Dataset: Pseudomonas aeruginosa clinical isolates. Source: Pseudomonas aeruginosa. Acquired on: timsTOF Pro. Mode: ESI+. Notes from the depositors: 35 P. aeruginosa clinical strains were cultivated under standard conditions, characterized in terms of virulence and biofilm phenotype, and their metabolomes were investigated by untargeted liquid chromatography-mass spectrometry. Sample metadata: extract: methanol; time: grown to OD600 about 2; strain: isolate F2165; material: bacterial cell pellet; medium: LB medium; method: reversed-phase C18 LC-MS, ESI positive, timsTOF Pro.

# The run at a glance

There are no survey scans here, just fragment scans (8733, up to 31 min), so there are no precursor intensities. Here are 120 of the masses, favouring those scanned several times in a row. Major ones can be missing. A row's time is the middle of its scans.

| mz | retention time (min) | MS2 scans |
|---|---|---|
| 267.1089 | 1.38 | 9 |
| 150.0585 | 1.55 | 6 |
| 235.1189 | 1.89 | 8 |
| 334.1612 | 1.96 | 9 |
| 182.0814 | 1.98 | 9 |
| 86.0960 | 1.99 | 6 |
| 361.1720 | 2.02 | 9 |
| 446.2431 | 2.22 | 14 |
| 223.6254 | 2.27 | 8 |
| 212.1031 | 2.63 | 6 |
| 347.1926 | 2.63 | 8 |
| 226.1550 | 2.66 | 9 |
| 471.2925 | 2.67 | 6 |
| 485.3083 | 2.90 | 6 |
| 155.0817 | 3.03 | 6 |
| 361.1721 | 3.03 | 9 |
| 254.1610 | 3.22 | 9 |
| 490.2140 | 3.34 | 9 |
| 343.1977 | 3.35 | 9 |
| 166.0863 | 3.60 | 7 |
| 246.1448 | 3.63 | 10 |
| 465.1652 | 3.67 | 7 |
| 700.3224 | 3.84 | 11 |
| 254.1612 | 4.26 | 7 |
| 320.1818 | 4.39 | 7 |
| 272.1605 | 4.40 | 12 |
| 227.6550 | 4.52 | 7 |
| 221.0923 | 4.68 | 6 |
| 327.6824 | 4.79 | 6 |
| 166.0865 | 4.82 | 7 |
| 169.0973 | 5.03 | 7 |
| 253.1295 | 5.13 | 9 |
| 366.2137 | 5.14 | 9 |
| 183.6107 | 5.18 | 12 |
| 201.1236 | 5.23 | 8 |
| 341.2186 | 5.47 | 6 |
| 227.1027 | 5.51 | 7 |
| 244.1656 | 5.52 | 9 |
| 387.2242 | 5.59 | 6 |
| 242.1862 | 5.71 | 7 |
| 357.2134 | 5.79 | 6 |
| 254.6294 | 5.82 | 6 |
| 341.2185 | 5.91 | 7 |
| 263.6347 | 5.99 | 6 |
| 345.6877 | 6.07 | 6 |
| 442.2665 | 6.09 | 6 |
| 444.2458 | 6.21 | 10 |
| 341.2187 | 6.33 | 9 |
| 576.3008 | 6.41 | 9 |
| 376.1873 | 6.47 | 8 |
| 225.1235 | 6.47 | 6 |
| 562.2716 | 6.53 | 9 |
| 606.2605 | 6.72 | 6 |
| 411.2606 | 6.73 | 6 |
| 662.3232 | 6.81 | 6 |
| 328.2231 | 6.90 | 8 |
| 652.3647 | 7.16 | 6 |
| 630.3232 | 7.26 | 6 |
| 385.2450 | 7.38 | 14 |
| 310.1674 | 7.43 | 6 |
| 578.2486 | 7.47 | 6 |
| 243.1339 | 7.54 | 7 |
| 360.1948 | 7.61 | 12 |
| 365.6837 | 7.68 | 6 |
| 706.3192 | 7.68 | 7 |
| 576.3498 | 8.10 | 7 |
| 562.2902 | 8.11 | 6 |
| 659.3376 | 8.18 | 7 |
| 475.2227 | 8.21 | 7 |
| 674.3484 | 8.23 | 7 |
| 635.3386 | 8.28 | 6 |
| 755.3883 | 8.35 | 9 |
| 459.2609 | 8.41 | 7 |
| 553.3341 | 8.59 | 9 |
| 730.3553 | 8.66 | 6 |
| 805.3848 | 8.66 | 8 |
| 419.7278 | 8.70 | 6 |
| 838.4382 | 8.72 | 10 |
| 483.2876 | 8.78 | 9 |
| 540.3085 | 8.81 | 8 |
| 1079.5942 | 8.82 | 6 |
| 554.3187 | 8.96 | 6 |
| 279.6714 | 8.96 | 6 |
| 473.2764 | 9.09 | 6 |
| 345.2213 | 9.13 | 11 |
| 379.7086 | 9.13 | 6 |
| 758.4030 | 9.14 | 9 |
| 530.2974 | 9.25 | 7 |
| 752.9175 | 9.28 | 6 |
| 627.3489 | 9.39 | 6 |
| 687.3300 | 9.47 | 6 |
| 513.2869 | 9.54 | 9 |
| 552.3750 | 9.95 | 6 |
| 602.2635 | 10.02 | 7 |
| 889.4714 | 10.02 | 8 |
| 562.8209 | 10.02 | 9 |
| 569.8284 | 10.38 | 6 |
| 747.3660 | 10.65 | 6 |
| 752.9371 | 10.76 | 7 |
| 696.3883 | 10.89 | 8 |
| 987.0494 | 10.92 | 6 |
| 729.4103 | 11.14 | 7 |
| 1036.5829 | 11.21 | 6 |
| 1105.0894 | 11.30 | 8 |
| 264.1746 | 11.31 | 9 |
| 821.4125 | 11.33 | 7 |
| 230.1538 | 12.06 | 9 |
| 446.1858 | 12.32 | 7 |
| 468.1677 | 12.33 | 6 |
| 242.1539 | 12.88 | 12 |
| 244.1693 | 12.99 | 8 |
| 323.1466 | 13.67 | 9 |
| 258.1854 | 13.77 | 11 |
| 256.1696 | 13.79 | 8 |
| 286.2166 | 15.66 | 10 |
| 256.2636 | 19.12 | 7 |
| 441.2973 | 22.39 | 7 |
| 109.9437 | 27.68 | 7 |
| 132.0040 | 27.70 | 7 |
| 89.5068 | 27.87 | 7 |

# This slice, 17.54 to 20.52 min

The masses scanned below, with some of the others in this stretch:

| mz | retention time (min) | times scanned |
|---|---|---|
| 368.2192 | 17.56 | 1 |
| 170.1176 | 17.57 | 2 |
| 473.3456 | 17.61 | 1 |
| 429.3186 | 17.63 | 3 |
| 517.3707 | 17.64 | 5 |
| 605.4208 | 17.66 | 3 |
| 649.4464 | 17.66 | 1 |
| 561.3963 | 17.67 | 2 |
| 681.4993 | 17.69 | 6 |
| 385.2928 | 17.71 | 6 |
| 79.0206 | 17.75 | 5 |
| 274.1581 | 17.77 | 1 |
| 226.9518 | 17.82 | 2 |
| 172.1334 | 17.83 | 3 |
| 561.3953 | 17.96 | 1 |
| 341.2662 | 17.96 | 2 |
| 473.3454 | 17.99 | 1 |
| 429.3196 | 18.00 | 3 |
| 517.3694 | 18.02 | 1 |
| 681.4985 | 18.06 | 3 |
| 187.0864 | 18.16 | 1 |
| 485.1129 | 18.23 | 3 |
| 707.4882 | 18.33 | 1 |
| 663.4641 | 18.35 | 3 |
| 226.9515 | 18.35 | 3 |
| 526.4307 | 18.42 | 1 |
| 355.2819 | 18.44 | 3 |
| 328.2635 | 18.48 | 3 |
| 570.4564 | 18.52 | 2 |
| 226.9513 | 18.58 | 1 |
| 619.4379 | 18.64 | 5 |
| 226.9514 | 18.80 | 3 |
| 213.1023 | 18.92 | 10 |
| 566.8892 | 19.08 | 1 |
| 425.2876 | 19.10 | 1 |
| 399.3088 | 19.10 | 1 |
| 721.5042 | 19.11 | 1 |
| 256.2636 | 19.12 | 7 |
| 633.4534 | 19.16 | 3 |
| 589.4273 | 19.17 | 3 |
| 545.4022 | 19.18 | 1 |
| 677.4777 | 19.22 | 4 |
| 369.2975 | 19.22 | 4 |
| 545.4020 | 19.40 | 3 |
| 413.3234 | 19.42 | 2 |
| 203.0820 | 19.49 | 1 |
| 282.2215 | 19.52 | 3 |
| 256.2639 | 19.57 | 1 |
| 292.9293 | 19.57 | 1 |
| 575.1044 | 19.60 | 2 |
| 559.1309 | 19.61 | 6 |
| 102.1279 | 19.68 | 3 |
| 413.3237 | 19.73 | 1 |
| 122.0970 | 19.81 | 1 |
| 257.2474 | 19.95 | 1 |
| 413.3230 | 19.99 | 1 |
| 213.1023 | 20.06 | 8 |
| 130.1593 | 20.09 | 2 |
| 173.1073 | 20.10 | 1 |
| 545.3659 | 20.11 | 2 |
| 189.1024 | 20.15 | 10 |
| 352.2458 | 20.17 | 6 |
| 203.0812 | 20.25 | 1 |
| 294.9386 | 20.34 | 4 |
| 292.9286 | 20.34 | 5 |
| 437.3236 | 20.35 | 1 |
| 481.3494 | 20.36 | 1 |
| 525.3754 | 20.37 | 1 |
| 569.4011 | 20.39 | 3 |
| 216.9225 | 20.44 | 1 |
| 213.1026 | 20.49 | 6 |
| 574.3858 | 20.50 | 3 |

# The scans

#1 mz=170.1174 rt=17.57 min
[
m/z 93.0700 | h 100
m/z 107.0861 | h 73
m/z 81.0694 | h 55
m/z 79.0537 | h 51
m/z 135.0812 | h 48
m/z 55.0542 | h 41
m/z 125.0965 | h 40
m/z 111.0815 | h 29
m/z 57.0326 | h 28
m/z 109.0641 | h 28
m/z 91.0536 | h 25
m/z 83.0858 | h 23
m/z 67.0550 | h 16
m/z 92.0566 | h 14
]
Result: Composition C9H16NO2+; not identified further.
Peak formulas, by exact mass:
  55.0542 = C4H7+ loss of C5H9NO2
  57.0326 = C3H5O+ loss of C6H11NO
  67.0550 = C5H7+ loss of C4H9NO2
  79.0537 = C6H7+ loss of C3H9NO2
  81.0694 = C6H9+ loss of C3H7NO2
  83.0858 = C6H11+ loss of C3H5NO2
  91.0536 = C7H7+
  93.0700 = C7H9+ loss of C2H7NO2
  107.0861 = C8H11+ loss of CH5NO2
  109.0641 = C7H9O+ loss of C2H7NO
  111.0815 = C7H11O+ loss of C2H5NO
  125.0965 = C8H13O+ loss of CH3NO
  135.0812 = C9H11O+ loss of H2O + NH3

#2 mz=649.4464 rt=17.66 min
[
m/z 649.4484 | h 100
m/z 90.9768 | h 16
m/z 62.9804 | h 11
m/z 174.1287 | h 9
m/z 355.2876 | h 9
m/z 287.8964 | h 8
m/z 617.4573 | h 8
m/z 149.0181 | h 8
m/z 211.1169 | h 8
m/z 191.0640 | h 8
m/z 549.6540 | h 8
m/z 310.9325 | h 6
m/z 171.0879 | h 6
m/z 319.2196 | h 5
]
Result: Low-mass fragments fit 174.1287 C12H16N+, 171.0879 C6H11N4O2+. No confident formula. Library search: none.

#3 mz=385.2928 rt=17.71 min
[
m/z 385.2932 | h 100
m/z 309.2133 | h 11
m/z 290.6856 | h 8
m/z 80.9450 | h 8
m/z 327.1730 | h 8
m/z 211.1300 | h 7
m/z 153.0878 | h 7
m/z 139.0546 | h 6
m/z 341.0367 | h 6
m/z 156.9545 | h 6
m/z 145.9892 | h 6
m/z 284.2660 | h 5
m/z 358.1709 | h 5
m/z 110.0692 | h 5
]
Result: Ion formula probably C22H41O5+. A better scan would help confirm this.

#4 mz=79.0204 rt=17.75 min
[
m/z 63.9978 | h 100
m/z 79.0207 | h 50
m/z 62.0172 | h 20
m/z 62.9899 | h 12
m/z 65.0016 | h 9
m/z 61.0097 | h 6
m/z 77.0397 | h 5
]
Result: Composition C2H7OS+; not identified further.
Peak formulas, by exact mass:
  62.9899 = CH3OS+ loss of CH4
  79.0207 = C2H7OS+ (precursor)
Ranked candidates for C2H6OS [M+H]+:
  9% Dimethyl sulfoxide, C[S+](C)[O-]
  7% 2-Mercaptoethanol, OCCS
  4% methylsulfanyloxymethane, COSC
  4% C=S(C)O
  4% 1-sulfanylethanol, CC(O)S
  72% none of these

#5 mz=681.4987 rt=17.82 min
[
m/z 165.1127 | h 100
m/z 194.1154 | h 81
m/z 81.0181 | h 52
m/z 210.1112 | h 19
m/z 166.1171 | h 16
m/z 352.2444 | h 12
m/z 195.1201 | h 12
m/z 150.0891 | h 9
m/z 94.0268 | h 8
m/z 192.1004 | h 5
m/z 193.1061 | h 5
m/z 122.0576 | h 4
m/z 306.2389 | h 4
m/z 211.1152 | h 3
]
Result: Ion formula probably C36H70N2NaO8+. This ion alone may not settle the call.
Peak formulas, by exact mass:
  94.0268 = C3H5NNaO+
  150.0891 = C7H13NNaO+
  165.1127 = C7H17O4+
  192.1004 = C9H15NNaO2+
  194.1154 = C9H17NNaO2+
  210.1112 = C9H17NNaO3+

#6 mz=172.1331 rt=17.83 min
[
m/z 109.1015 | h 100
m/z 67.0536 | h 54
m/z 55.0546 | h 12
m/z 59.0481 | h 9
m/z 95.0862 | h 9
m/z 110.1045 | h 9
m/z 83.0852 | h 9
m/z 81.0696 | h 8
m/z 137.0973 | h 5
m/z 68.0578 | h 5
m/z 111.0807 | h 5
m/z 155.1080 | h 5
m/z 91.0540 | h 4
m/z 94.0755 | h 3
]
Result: Composition C9H18NO2+; not identified further.
Peak formulas, by exact mass:
  55.0546 = C4H7+ loss of C5H11NO2
  67.0536 = C5H7+ loss of C4H11NO2
  81.0696 = C6H9+ loss of C3H9NO2
  83.0852 = C6H11+ loss of C3H7NO2
  95.0862 = C7H11+ loss of C2H7NO2
  109.1015 = C8H13+ loss of CH5NO2
  111.0807 = C7H11O+ loss of C2H7NO
  137.0973 = C9H13O+ loss of H2O + NH3

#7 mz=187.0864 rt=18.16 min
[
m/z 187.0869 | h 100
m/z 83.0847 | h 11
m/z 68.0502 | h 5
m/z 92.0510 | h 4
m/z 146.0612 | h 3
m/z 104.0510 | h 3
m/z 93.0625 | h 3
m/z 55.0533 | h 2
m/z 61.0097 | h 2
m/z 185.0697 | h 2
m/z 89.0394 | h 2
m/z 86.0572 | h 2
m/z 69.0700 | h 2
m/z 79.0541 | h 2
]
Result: Ion formula probably C11H11N2O+.

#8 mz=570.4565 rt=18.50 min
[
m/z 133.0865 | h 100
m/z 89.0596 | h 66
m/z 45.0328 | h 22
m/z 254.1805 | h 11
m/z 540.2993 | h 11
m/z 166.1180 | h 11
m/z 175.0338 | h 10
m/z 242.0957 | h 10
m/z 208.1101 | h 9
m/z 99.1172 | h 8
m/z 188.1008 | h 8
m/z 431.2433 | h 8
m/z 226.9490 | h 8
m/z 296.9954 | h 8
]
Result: Ion formula probably C29H64NO9+.
Peak formulas, by exact mass:
  45.0328 = C2H5O+
  89.0596 = C4H9O2+
  99.1172 = C7H15+
  133.0865 = C6H13O3+

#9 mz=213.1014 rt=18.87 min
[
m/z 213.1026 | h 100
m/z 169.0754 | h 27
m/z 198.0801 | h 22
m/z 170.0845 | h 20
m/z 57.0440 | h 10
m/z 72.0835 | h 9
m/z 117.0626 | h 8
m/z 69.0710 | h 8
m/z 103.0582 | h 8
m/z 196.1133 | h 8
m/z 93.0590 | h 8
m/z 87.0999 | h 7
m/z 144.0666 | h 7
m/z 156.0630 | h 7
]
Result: Composition C13H13N2O+; not identified further. A better scan would help confirm this.

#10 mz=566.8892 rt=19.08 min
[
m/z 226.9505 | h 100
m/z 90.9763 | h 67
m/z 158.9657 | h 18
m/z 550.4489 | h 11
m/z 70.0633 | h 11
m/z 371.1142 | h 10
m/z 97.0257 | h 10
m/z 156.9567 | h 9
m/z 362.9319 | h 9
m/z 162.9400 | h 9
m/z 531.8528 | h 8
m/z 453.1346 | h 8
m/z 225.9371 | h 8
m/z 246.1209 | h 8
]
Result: Reads as salt cluster ion.

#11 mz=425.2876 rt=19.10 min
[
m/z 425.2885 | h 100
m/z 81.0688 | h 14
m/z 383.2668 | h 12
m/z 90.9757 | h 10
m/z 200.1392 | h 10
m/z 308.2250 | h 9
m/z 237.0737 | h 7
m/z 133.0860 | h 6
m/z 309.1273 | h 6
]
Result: Ion formula probably C22H42NaO6+.

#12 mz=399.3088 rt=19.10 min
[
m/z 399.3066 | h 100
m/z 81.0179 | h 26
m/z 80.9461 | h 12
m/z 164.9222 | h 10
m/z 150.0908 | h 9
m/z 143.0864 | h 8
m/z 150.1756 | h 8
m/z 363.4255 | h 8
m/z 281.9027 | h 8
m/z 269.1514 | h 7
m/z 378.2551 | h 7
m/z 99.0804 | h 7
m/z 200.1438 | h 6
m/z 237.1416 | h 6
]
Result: Low-mass fragments fit 143.0864 C11H11+, 99.0804 C6H11O+. No confident formula. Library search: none.

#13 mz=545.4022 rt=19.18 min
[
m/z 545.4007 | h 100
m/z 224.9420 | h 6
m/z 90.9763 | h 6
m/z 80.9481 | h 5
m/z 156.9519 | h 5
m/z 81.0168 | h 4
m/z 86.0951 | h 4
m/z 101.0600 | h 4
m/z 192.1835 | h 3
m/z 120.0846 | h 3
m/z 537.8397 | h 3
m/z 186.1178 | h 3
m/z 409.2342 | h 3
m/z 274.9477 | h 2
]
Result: Low-mass fragments fit 101.0600 C5H9O2+. No confident formula. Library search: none.

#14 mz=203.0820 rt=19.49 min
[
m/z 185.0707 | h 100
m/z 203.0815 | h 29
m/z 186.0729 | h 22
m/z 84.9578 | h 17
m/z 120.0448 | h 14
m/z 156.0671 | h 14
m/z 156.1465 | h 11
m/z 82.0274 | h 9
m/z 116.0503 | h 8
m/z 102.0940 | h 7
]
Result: Likely Vasicinone, O=c1c2ccccc2nc2n1CCC2O (C11H10N2O2, [M+H]+). A better scan would help confirm this.
Peak formulas, by exact mass:
  116.0503 = C8H6N+ loss of C3H5NO2
  120.0448 = C7H6NO+ loss of C4H5NO
  185.0707 = C11H9N2O+ loss of H2O
  203.0815 = C11H11N2O2+ (precursor)
Ranked candidates for C11H10N2O2 [M+H]+:
  81% Vasicinone, O=c1c2ccccc2nc2n1CCC2O
  19% none of these

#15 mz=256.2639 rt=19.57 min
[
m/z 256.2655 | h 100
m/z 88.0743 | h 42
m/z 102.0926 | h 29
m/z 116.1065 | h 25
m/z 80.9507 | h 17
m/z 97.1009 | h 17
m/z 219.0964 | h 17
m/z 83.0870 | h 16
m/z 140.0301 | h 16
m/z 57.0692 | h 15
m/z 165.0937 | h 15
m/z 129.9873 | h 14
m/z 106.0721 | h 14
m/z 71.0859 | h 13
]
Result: Low-mass fragments fit 97.1009 C7H13+, 71.0859 C5H11+. No confident formula. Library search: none.

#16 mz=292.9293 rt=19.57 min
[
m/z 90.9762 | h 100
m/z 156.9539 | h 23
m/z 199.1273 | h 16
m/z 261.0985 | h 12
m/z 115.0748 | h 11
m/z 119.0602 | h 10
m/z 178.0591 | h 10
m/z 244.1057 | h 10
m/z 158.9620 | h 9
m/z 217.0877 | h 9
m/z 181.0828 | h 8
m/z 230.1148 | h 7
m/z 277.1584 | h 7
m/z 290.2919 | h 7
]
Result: Reads as inorganic or metal-containing ion.

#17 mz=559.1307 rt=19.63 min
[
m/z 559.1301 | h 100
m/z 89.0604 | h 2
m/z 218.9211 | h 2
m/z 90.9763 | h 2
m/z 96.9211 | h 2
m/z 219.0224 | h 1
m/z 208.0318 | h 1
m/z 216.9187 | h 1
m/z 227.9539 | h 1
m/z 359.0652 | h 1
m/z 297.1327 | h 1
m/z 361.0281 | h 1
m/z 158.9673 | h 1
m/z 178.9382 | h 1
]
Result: Low-mass fragments fit 89.0604 C4H9O2+. Possible markers: 89.0604 (polyethylene glycol unit). No confident formula. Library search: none.

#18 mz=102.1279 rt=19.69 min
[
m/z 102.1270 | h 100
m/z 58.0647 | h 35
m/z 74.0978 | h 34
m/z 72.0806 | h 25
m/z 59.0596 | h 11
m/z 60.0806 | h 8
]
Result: C6H16N+; most likely C6H15N as [M+H]+. No structure assigned. Likely class: Organonitrogen compounds.
Peak formulas, by exact mass:
  58.0647 = C3H8N+ loss of C3H8
  60.0806 = C3H10N+ loss of C3H6
  72.0806 = C4H10N+ loss of C2H6
  102.1270 = C6H16N+ (precursor)
Ranked candidates for C6H15N [M+H]+:
  38% Triethylamine, CCN(CC)CC
  25% hexylamine, CCCCCCN
  6% 2-hexanamine, CCCCC(C)N
  31% none of these

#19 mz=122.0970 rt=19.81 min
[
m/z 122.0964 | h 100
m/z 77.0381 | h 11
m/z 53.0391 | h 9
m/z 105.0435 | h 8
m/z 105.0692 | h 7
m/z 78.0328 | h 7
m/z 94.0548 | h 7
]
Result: Ion formula probably C8H12N+. A better scan would help confirm this.
Peak formulas, by exact mass:
  53.0391 = C4H5+ loss of C4H7N
  77.0381 = C6H5+ loss of C2H7N
  105.0692 = C8H9+ loss of NH3
  122.0964 = C8H12N+ (precursor)

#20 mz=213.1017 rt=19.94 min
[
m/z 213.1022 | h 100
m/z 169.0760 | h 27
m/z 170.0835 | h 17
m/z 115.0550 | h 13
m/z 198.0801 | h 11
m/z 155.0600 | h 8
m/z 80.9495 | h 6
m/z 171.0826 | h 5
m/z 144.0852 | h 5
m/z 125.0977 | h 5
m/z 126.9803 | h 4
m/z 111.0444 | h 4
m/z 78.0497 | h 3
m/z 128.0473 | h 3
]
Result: C13H13N2O+; most likely C13H12N2O as [M+H]+. No structure assigned. A better scan would help confirm this.
Peak formulas, by exact mass:
  115.0550 = C9H7+ loss of C4H6N2O
  155.0600 = C10H7N2+ loss of C3H6O
  169.0760 = C11H9N2+ loss of C2H4O
  170.0835 = C11H10N2+•
  213.1022 = C13H13N2O+ (precursor)
Ranked candidates for C13H12N2O [M+H]+:
  31% Harmine, COc1ccc2c(c1)[nH]c1c(C)nccc12
  11% 6-Methoxyharman, COc1ccc2[nH]c3c(C)nccc3c2c1
  4% 7-methoxy-1-methyl-2H-pyrido[3,4-b]indole, COc1ccc2c3cc[nH]c(C)c-3nc2c1
  54% none of these

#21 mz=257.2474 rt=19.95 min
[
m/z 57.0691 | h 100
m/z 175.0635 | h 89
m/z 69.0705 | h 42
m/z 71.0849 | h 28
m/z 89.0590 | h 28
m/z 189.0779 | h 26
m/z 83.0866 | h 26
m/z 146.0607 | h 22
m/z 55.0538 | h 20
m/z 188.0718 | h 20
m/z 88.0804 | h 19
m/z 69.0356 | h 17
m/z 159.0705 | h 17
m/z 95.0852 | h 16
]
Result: Composition C16H33O2+; not identified further. Much of the strong signal is not assigned to this ion.

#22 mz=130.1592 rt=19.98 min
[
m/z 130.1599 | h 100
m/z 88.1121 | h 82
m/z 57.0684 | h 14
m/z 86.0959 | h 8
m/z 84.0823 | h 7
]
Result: Composition C8H20N+; not identified further. Likely class: Organonitrogen compounds.
Peak formulas, by exact mass:
  86.0959 = C5H12N+ loss of C3H8
  88.1121 = C5H14N+ loss of C3H6
  130.1599 = C8H20N+ (precursor)

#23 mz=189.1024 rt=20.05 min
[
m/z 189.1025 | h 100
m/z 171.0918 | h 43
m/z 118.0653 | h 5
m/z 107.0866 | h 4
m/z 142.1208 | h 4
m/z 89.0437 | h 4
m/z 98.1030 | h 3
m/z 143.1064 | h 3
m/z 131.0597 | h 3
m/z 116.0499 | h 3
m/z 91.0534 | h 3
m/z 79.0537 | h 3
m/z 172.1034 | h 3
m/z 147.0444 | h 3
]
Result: C11H13N2O+; most likely C11H12N2O as [M+H]+. No structure assigned.
Peak formulas, by exact mass:
  79.0537 = C6H7+ loss of C5H6N2O
  91.0534 = C7H7+ loss of C4H6N2O
  107.0866 = C8H11+ loss of C3H2N2O
  116.0499 = C8H6N+ loss of C3H7NO
  118.0653 = C8H8N+ loss of C3H5NO
  131.0597 = C8H7N2+ loss of C3H6O
  171.0918 = C11H11N2+ loss of H2O
  189.1025 = C11H13N2O+ (precursor)

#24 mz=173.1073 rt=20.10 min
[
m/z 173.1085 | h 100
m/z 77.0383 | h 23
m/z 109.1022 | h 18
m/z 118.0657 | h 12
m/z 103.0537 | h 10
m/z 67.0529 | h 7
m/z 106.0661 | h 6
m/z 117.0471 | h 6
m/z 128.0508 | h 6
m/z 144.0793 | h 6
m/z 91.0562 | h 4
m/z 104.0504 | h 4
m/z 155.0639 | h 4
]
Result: Composition C11H13N2+; not identified further.
Peak formulas, by exact mass:
  77.0383 = C6H5+ loss of C5H8N2
  103.0537 = C8H7+ loss of C3H6N2
  104.0504 = C7H6N+ loss of C4H7N
  106.0661 = C7H8N+ loss of C4H5N
  118.0657 = C8H8N+ loss of C3H5N
  173.1085 = C11H13N2+ (precursor)

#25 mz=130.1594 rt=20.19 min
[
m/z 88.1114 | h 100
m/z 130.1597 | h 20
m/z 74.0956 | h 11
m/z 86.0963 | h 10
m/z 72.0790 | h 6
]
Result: Composition C8H20N+; not identified further. Likely class: Organonitrogen compounds.
Peak formulas, by exact mass:
  74.0956 = C4H12N+ loss of C4H8
  86.0963 = C5H12N+ loss of C3H8
  88.1114 = C5H14N+ loss of C3H6
  130.1597 = C8H20N+ (precursor)

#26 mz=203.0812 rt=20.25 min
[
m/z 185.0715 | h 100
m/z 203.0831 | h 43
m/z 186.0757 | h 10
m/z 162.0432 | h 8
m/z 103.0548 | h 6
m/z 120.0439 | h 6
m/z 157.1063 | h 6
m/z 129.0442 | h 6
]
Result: Tentatively Vasicinone, O=c1c2ccccc2nc2n1CCC2O (C11H10N2O2, [M+H]+). Likely class: Diazanaphthalenes.
Peak formulas, by exact mass:
  103.0548 = C8H7+ loss of C3H4N2O2
  120.0439 = C7H6NO+ loss of C4H5NO
  129.0442 = C8H5N2+ loss of C3H6O2
  185.0715 = C11H9N2O+ loss of H2O
  203.0831 = C11H11N2O2+ (precursor)
Ranked candidates for C11H10N2O2 [M+H]+:
  64% Vasicinone, O=c1c2ccccc2nc2n1CCC2O
  36% none of these

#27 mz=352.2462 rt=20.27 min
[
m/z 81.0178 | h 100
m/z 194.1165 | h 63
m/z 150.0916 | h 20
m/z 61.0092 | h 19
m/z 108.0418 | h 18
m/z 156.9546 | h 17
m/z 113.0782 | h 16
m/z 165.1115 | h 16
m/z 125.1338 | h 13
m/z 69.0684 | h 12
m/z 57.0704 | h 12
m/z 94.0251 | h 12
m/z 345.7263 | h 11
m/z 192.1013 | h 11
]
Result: Ion formula probably C18H35NNaO4+. A better scan would help confirm this.

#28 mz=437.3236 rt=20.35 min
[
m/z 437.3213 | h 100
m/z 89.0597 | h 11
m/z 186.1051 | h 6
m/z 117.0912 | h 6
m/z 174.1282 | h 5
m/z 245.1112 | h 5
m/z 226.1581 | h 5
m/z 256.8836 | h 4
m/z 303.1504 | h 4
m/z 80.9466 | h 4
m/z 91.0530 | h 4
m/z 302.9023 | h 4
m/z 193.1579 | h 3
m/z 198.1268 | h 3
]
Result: Low-mass fragments fit 174.1282 C12H16N+, 117.0912 C6H13O2+, 89.0597 C4H9O2+. Possible markers: 89.0597 (polyethylene glycol unit). No confident formula. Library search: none.

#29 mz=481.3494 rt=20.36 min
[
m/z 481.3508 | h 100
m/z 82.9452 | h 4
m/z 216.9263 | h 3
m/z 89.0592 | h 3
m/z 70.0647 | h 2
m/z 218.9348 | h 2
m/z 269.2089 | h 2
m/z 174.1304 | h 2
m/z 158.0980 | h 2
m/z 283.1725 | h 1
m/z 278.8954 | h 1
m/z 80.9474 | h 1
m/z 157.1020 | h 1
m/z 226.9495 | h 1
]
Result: Low-mass fragments fit 157.1020 C12H13+, 89.0592 C4H9O2+, 70.0647 C4H8N+. Possible markers: 89.0592 (polyethylene glycol unit), 70.0647 (proline immonium). No confident formula. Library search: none.

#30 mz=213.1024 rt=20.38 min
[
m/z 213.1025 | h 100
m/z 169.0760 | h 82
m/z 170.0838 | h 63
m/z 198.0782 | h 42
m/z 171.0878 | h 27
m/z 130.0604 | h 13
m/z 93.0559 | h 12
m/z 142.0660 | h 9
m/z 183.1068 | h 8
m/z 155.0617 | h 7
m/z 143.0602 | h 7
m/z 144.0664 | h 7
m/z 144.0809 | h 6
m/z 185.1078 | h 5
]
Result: Putatively Harmine (C13H12N2O, [M+H]+): COc1ccc2c(c1)[nH]c1c(C)nccc12. Class: Alkaloids and derivatives > Harmala alkaloids.
Peak formulas, by exact mass:
  142.0660 = C10H8N+ loss of C3H5NO
  144.0809 = C10H10N+ loss of C3H3NO
  169.0760 = C11H9N2+ loss of C2H4O
  170.0838 = C11H10N2+•
  198.0782 = C12H10N2O+•
  213.1025 = C13H13N2O+ (precursor)

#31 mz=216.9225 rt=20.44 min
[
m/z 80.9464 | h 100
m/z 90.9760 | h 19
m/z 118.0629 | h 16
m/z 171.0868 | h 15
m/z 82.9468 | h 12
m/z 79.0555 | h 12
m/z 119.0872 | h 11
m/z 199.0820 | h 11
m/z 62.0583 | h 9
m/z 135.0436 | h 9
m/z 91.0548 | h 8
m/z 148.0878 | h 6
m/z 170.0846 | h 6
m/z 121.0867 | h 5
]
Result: No confident formula. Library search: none.

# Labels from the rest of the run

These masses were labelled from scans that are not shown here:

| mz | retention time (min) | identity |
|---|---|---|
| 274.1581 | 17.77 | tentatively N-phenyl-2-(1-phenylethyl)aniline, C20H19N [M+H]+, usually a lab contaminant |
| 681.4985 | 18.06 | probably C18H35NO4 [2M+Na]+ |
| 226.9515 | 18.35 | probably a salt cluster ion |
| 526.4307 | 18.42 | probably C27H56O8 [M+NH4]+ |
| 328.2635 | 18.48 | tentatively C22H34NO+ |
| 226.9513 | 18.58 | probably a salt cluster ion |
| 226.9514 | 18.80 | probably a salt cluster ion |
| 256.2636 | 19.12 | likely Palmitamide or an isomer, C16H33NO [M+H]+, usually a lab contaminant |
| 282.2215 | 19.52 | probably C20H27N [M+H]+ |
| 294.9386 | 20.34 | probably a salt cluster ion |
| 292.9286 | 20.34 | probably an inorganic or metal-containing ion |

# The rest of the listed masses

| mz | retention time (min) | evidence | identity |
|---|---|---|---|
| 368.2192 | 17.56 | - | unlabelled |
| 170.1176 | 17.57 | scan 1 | C9H16NO2+ |
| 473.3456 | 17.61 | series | likely an ethoxylated polymer, in a series with steps of C2H4O |
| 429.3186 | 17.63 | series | likely an ethoxylated polymer, in a series with steps of C2H4O |
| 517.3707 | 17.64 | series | likely an ethoxylated polymer, in a series with steps of C2H4O |
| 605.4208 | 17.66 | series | likely an ethoxylated polymer, in a series with steps of C2H4O |
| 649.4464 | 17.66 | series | likely an ethoxylated polymer, in a series with steps of C2H4O |
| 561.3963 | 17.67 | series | likely an ethoxylated polymer, in a series with steps of C2H4O |
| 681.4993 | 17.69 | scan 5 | tentatively C36H70N2NaO8+ |
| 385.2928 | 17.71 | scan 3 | tentatively C22H41O5+, in a PEG-type series, so probably a contaminant |
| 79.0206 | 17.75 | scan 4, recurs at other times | C2H7OS+ (perhaps background, or a peak's tail) |
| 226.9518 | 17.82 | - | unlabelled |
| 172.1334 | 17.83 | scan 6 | C9H18NO2+ |
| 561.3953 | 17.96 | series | likely an ethoxylated polymer, in a series with steps of C2H4O |
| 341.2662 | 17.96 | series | likely an ethoxylated polymer, in a series with steps of C2H4O |
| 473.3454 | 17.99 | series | likely an ethoxylated polymer, in a series with steps of C2H4O |
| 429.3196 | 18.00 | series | likely an ethoxylated polymer, in a series with steps of C2H4O |
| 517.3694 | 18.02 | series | likely an ethoxylated polymer, in a series with steps of C2H4O |
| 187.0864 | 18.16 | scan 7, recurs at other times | tentatively C11H11N2O+ (perhaps background, or a peak's tail) |
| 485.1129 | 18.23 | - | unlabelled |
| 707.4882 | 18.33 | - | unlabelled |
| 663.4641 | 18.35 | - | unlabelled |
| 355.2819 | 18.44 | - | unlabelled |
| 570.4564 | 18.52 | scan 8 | tentatively C29H64NO9+ |
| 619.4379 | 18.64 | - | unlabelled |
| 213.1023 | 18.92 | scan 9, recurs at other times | probably C13H13N2O+ (perhaps background, or a peak's tail) |
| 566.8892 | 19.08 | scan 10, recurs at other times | probably a salt cluster ion (perhaps background, or a peak's tail) |
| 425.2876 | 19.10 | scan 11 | tentatively C22H42NaO6+ |
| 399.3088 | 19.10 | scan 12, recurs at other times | unlabelled (perhaps background, or a peak's tail) |
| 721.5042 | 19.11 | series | likely an ethoxylated polymer, in a series with steps of C2H4O |
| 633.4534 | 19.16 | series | likely an ethoxylated polymer, in a series with steps of C2H4O |
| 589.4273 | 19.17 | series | likely an ethoxylated polymer, in a series with steps of C2H4O |
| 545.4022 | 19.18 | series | likely an ethoxylated polymer, in a series with steps of C2H4O |
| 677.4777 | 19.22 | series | likely an ethoxylated polymer, in a series with steps of C2H4O |
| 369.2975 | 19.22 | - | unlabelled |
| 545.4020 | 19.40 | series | likely an ethoxylated polymer, in a series with steps of C2H4O |
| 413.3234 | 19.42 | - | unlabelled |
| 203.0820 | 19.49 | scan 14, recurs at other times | likely Vasicinone, C11H10N2O2 [M+H]+ (perhaps background, or a peak's tail) |
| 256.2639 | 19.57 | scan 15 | unlabelled |
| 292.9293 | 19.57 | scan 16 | probably an inorganic or metal-containing ion |
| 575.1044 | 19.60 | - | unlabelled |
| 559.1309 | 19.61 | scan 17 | unlabelled |
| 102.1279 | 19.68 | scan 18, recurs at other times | probably C6H15N [M+H]+ (perhaps background, or a peak's tail) |
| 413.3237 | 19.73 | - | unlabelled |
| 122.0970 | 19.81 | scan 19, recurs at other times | tentatively C8H12N+ (perhaps background, or a peak's tail) |
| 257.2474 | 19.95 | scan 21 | probably C16H33O2+ (the spectrum may be mixed) |
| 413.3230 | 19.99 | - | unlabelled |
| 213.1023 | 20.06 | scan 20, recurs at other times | probably C13H12N2O [M+H]+ (perhaps background, or a peak's tail) |
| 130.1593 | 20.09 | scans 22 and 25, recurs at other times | C8H20N+ (perhaps background, or a peak's tail) |
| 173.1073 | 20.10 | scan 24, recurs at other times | C11H13N2+ (perhaps background, or a peak's tail) |
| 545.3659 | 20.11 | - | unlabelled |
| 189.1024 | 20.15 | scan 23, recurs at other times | probably C11H12N2O [M+H]+ (perhaps background, or a peak's tail) |
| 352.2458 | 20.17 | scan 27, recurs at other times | tentatively C18H35NNaO4+ (perhaps background, or a peak's tail) |
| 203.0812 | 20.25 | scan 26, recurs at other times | tentatively Vasicinone, C11H10N2O2 [M+H]+ (perhaps background, or a peak's tail) |
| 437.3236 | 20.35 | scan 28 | unlabelled |
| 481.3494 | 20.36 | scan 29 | unlabelled |
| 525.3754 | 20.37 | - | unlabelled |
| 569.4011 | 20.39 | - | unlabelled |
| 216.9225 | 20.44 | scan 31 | unlabelled |
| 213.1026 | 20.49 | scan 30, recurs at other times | putatively Harmine, C13H12N2O [M+H]+ (perhaps background, or a peak's tail) |
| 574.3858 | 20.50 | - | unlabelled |